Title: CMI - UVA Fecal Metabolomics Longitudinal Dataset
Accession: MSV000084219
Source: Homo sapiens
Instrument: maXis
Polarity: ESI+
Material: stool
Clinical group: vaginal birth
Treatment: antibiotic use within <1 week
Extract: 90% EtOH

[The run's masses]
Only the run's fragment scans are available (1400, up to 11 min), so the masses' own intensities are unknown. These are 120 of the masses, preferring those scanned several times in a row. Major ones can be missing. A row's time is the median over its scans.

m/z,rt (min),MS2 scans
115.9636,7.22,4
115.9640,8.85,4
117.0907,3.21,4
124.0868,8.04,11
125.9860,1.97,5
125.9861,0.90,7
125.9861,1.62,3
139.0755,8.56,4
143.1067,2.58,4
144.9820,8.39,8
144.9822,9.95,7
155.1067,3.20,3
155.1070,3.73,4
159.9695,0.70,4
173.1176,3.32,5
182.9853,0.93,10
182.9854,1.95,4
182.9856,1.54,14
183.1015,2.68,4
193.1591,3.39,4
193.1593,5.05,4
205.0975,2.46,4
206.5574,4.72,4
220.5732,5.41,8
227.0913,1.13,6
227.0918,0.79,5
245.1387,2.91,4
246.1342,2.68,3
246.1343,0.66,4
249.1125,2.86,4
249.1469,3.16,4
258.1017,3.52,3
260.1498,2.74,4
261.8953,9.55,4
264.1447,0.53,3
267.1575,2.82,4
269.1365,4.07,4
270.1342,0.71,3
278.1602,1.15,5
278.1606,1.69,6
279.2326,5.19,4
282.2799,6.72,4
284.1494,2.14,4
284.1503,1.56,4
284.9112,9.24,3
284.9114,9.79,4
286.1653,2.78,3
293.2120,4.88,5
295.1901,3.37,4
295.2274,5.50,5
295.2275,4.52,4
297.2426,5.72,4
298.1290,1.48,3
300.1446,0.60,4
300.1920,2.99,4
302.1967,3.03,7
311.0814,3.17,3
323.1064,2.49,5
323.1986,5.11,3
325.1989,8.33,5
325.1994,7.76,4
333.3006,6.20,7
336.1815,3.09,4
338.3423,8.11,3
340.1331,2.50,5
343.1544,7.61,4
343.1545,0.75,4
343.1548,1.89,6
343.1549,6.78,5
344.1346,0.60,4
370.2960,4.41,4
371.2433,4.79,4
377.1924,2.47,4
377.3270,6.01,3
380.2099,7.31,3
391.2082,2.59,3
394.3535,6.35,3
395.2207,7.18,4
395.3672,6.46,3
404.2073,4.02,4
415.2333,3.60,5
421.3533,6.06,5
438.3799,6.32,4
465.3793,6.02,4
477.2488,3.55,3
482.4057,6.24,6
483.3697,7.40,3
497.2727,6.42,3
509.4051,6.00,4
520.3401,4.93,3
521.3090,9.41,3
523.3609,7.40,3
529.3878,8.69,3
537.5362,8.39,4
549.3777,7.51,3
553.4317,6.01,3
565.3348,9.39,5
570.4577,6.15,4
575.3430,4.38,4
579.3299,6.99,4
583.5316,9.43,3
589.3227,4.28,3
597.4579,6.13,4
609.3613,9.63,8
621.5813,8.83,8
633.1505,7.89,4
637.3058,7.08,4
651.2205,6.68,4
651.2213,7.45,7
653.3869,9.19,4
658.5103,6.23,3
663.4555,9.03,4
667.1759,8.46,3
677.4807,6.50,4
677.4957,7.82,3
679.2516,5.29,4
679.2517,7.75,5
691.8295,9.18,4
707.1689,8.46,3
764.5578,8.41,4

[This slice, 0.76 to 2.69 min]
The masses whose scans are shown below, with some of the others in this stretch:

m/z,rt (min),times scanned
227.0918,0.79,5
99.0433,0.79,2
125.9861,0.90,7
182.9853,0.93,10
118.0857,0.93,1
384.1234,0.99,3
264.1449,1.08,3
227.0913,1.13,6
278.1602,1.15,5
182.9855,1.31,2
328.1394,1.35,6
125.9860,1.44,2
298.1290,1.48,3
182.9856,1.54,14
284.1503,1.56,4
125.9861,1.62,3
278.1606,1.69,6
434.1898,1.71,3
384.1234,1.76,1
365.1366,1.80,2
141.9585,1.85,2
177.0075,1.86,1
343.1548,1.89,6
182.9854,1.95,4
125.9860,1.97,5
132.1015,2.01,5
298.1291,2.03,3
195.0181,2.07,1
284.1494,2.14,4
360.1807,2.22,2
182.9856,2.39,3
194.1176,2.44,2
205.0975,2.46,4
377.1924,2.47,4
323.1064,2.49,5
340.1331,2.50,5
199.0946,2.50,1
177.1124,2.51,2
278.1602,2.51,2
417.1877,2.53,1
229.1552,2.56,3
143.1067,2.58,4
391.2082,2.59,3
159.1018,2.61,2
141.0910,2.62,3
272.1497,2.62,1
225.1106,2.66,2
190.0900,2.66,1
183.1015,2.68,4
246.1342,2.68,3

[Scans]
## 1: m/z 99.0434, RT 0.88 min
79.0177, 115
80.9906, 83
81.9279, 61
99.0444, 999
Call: Composition C5H7O2+; not identified further. A better scan would help confirm this.

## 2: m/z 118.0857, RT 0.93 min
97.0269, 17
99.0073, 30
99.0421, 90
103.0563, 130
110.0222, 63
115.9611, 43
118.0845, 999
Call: Best ion formula, uncertain: C5H12NO2+. A better scan would help confirm this.

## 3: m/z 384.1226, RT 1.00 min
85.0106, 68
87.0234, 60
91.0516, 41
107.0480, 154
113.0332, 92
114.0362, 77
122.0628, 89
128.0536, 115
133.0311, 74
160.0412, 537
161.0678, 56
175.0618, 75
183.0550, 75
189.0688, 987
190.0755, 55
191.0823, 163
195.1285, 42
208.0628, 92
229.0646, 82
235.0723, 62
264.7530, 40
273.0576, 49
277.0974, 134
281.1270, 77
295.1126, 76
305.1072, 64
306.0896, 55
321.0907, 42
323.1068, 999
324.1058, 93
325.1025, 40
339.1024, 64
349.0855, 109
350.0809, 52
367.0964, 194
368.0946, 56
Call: Best ion formula, uncertain: C16H22N3O6S+. (p = 0.71).
Peak assignments: m/z 85.0106 C4H5S+ | m/z 107.0480 C7H7O+ | m/z 114.0362 C5H8NS+ | m/z 122.0628 C4H12NOS+ | m/z 128.0536 C6H10NS+ | m/z 133.0311 C5H9O2S+ | m/z 183.0550 C11H7N2O+ | m/z 191.0823 C10H11N2O2+ | m/z 208.0628 C7H14NO4S+ | m/z 229.0646 C9H13N2O3S+ | m/z 235.0723 C11H11N2O4+ | m/z 273.0576 C15H13O3S+ | m/z 306.0896 C14H16N3O3S+ | m/z 321.0907 C15H17N2O4S+ | m/z 323.1068 C15H19N2O4S+ | m/z 349.0855 C16H17N2O5S+ | m/z 350.0809 C15H16N3O5S+ | m/z 367.0964 C16H19N2O6S+

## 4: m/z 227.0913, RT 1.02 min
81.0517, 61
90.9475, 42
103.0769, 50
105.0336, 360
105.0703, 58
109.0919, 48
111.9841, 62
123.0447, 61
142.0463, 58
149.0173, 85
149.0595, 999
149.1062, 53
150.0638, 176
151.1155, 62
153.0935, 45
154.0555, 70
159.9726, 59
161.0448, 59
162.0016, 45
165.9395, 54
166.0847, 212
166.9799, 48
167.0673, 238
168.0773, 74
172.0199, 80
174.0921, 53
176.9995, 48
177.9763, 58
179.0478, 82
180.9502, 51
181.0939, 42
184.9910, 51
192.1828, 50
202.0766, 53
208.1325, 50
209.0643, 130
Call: Ion C11H15O5+, likely [M+H]+ of C11H14O5; structure open. (p = 0.72).
Peak assignments: m/z 105.0336 C7H5O+ | m/z 105.0703 C8H9+ | m/z 123.0447 C7H7O2+ | m/z 149.0595 C9H9O2+ | m/z 161.0448 C6H9O5+

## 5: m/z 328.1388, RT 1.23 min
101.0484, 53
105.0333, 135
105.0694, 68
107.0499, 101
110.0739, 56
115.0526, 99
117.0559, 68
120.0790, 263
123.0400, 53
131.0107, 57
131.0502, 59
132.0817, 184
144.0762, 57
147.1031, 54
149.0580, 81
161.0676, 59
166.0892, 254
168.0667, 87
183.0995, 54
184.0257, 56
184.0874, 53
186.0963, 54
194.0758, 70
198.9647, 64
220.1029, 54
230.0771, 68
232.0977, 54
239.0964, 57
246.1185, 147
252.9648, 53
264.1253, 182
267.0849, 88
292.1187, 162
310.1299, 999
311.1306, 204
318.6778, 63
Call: Composition C15H22NO7+; not identified further. A better scan would help confirm this.

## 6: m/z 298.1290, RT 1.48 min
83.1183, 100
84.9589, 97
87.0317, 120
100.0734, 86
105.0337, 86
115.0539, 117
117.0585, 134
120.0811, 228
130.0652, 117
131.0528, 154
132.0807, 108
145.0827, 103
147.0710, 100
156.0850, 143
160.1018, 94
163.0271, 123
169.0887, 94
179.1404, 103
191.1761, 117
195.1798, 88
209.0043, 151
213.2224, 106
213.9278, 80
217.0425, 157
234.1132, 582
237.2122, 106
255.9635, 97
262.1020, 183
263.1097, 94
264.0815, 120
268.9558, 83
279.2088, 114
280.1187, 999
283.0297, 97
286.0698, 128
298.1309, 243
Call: Best ion formula, uncertain: C14H20NO6+. (p = 0.83).
Peak assignments: m/z 105.0337 C7H5O+ | m/z 115.0539 C9H7+ | m/z 120.0811 C8H10N+ | m/z 130.0652 C9H8N+ | m/z 132.0807 C9H10N+ | m/z 234.1132 C13H16NO3+ | m/z 280.1187 C14H18NO5+ | m/z 298.1309 C14H20NO6+ (precursor)

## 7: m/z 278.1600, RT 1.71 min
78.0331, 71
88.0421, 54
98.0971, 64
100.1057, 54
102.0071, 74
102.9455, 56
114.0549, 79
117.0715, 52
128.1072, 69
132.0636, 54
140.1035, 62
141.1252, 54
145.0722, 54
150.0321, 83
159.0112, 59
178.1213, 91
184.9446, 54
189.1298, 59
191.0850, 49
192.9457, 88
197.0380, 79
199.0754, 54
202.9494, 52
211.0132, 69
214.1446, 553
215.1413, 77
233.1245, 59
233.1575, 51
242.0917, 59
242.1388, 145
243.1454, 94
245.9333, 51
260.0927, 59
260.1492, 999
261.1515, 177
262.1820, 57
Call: Best ion formula, uncertain: C12H24NO6+. (p = 0.57).
Peak assignments: m/z 78.0331 C5H4N+ | m/z 98.0971 C6H12N+ | m/z 114.0549 C5H8NO2+ | m/z 128.1072 C7H14NO+ | m/z 178.1213 C11H16NO+ | m/z 214.1446 C11H20NO3+ | m/z 242.1388 C12H20NO4+ | m/z 260.1492 C12H22NO5+

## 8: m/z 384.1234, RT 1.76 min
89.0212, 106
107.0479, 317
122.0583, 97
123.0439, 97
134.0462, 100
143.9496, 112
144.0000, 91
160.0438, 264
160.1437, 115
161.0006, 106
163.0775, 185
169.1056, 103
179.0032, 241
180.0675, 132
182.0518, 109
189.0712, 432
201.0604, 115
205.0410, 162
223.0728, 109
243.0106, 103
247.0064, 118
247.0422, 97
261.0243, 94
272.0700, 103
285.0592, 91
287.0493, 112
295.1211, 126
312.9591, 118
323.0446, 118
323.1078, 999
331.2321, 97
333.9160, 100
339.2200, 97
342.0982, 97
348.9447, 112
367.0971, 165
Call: Best ion formula, uncertain: C16H22N3O6S+. A better scan would help confirm this.

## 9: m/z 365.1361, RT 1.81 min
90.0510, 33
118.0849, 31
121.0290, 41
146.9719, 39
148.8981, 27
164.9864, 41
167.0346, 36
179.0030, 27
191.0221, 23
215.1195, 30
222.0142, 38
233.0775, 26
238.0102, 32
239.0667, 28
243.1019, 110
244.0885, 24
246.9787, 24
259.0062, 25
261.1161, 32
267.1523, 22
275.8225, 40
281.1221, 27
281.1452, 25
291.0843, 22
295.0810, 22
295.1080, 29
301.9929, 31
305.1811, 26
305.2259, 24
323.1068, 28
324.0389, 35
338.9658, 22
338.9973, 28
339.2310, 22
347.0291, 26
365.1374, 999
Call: Composition C20H22NaO5+; not identified further. This ion alone may not settle the call.

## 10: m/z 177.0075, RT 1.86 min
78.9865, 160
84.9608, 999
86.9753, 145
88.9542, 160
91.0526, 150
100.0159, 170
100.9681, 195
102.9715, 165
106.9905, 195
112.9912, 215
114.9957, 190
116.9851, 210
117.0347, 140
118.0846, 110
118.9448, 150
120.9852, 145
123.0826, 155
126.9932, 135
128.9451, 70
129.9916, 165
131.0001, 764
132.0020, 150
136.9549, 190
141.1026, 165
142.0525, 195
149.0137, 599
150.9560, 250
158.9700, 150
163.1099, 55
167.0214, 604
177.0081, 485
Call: Losses from the precursor: C2H4O2 to 116.9851, CH2O2 + H2O to 112.9912. No formula scored well. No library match.

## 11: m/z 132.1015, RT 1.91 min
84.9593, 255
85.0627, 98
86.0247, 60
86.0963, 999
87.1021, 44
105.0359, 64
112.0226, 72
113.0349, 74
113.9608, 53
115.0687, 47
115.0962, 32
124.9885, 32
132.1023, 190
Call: [M+H]+ of C6H13NO2; a weak lead is Leucine, CC(C)CC(N)C(=O)O or something close to it. (p = 0.57). Class: Carboxylic acids and derivatives. A better scan would help confirm this.
Peak assignments: m/z 86.0963 C5H12N+ | m/z 132.1023 C6H14NO2+ (precursor)

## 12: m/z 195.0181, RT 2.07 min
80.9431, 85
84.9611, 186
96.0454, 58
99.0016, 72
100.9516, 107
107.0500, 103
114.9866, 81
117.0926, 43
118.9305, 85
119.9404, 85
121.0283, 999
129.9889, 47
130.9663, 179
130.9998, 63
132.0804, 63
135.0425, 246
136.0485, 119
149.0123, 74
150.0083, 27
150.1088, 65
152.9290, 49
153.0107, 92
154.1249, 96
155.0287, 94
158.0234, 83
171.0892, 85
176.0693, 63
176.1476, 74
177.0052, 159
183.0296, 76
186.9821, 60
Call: Tentative formulas, best first: C7H9NaO3P+, score 0.10. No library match.

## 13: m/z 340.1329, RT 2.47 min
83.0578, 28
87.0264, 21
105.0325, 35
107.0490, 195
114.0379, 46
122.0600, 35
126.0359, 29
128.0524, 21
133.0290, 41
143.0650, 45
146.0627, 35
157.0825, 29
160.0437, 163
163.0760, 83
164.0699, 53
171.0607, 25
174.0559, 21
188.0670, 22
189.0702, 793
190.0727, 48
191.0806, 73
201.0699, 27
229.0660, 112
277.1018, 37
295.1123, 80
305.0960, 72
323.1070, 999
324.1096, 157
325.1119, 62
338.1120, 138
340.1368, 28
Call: [M+H]+ of C15H21N3O4S, probably CC1(C)SC(CNC(=O)C(N)c2ccc(O)cc2)NC1C(=O)O. (p = 0.71). Class: Carboxylic acids and derivatives.
Peak assignments: m/z 107.0490 C7H7O+ | m/z 114.0379 C5H8NS+ | m/z 133.0290 C8H5O2+ | m/z 163.0760 C10H11O2+ | m/z 164.0699 C9H10NO2+ | m/z 191.0806 C10H11N2O2+ | m/z 229.0660 C12H11N3S+• | m/z 295.1123 C14H19N2O3S+ | m/z 305.0960 C15H17N2O3S+ | m/z 323.1070 C15H19N2O4S+
Ranked candidates for C15H21N3O4S [M+H]+: CC1(C)SC(CNC(=O)C(N)c2ccc(O)cc2)NC1C(=O)O, p=0.71 | other, p=0.29

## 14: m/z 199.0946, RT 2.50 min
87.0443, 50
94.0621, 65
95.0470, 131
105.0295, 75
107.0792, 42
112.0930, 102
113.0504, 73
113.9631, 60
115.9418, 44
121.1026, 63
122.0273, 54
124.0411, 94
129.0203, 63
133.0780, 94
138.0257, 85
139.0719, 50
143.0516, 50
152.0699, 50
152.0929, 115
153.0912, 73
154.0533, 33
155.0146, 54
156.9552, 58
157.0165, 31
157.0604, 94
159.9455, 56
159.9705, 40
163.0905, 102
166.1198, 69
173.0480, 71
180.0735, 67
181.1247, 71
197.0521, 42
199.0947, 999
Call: Composition C8H16NaO4+; not identified further. This ion alone may not settle the call.

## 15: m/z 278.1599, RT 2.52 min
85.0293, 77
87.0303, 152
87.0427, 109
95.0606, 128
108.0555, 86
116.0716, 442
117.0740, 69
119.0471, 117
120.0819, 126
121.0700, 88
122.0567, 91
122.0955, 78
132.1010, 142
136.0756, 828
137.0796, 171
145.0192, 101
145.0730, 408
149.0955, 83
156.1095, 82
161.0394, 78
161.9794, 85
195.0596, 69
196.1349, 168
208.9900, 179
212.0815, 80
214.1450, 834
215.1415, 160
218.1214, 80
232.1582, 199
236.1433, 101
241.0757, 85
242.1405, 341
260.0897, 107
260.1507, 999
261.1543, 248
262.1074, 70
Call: Composition C12H24NO6+; not identified further. A better scan would help confirm this.

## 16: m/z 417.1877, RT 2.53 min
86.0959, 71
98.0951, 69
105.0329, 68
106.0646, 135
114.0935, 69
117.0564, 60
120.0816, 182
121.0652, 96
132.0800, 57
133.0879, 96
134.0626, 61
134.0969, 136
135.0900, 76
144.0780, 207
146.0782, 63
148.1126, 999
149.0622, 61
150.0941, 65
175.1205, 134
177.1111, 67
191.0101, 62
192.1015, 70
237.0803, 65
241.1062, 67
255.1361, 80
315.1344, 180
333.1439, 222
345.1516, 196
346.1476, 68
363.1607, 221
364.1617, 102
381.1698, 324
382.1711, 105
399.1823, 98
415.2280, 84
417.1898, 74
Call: Fragments with one fitting formula: 148.1126 C10H14N+, 134.0969 C9H12N+, 132.0800 C9H10N+, 121.0652 C8H9O+, 106.0646 C7H8N+, 86.0959 C5H12N+. No formula scored well. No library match.

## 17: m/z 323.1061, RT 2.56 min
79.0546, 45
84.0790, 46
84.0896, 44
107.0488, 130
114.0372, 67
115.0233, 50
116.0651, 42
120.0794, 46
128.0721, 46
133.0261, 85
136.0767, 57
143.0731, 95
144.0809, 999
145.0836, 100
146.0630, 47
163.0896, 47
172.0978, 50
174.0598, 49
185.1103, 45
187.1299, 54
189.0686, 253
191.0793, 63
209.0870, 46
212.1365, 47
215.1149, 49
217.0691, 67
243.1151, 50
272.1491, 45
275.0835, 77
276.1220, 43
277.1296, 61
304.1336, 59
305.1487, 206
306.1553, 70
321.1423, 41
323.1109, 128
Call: Appears at about the same time as scan 13, and the two masses fit one molecule, C15H21N3O4S, as [M+H]+ there and [M+H-NH3]+ here. So this ion is probably C15H19N2O4S+.
Peak assignments: m/z 79.0546 C6H7+ | m/z 107.0488 C7H7O+ | m/z 114.0372 C5H8NS+ | m/z 144.0809 C10H10N+ | m/z 146.0630 C6H12NOS+ | m/z 189.0686 C7H13N2O2S+ | m/z 217.0691 C13H13OS+ | m/z 275.0835 C14H15N2O2S+ | m/z 276.1220 C15H18NO4+

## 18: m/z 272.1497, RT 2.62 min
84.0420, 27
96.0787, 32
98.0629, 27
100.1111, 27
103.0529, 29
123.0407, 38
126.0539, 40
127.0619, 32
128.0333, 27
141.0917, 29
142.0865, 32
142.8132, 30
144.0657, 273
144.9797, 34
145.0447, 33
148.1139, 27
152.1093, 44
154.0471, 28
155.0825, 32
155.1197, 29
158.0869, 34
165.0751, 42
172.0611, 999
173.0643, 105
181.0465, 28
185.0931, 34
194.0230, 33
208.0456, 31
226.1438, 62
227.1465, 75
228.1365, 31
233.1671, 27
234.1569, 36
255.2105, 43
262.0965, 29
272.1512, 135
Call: Best ion formula, uncertain: C13H22NO5+. (p = 0.62).
Peak assignments: m/z 144.0657 C6H10NO3+ | m/z 165.0751 C6H13O5+ | m/z 172.0611 C7H10NO4+ | m/z 226.1438 C12H20NO3+ | m/z 272.1512 C13H22NO5+ (precursor)

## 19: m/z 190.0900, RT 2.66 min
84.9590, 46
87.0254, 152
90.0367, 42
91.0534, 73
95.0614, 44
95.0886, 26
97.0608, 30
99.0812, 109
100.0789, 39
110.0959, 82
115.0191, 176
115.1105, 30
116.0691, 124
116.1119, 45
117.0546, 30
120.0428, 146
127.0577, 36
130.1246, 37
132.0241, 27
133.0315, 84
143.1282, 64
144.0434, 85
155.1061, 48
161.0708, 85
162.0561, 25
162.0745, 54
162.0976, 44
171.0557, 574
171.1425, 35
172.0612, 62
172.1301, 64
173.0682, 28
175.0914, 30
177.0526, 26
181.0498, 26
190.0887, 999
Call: Best ion formula, uncertain: C8H16NO2S+. A better scan would help confirm this.

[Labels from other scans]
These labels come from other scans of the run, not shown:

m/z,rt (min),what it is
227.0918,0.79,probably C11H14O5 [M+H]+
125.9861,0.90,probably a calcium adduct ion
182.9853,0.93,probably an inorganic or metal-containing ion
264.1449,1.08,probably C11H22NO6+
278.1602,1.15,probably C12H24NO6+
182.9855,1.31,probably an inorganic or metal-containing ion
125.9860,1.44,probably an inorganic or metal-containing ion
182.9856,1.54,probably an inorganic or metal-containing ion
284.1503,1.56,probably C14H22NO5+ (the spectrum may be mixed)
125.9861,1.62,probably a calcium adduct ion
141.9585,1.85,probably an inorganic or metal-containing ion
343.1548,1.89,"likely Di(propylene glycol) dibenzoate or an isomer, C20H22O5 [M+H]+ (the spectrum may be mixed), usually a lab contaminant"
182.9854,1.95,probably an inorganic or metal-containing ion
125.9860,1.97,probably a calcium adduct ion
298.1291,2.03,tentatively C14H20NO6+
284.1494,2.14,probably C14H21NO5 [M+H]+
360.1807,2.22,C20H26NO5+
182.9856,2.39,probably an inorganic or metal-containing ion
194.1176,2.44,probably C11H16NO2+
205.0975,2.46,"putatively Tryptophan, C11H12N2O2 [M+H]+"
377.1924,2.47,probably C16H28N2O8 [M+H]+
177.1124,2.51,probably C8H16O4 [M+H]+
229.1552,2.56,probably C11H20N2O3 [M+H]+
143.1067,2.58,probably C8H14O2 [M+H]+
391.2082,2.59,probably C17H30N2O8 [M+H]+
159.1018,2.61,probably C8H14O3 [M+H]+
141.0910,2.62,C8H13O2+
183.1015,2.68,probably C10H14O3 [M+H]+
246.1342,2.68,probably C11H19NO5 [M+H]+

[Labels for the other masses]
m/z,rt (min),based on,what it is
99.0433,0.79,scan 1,probably C5H7O2+
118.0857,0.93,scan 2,tentatively C5H12NO2+
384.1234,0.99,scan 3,tentatively C16H22N3O6S+
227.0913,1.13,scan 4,probably C11H14O5 [M+H]+
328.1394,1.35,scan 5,probably C15H22NO7+
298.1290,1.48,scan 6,tentatively C14H20NO6+
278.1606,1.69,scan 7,tentatively C12H24NO6+
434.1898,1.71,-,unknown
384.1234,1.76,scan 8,tentatively C16H22N3O6S+
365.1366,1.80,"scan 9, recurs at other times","probably C20H22NaO5+ (perhaps background, or a peak's tail)"
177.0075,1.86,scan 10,unknown
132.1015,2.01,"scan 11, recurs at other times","tentatively Leucine or an isomer, C6H13NO2 [M+H]+ (perhaps background, or a peak's tail)"
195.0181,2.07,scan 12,unknown
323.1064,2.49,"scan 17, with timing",probably [M+H-NH3]+ of the molecule that gives 340.1331 (likely CC1(C)SC(CNC(=O)C(N)c2ccc(O)cc2)NC1C(=O)O)
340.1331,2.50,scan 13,"likely CC1(C)SC(CNC(=O)C(N)c2ccc(O)cc2)NC1C(=O)O, C15H21N3O4S [M+H]+"
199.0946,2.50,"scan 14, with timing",probably [M+Na]+ of the molecule that gives 177.1124 (C8H16O4)
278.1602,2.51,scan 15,probably C12H24NO6+
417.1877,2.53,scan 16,unknown
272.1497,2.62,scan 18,tentatively C13H22NO5+
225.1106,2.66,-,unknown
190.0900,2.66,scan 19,tentatively C8H16NO2S+

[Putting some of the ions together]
- At 2.50 min, 2 masses probably come from one molecule, likely CC1(C)SC(CNC(=O)C(N)c2ccc(O)cc2)NC1C(=O)O (C15H21N3O4S): 340.1331 [M+H]+ and 323.1064 [M+H-NH3]+.
- At 2.51 min, 2 masses probably come from one molecule, C8H16O4: 177.1124 [M+H]+ and 199.0946 [M+Na]+.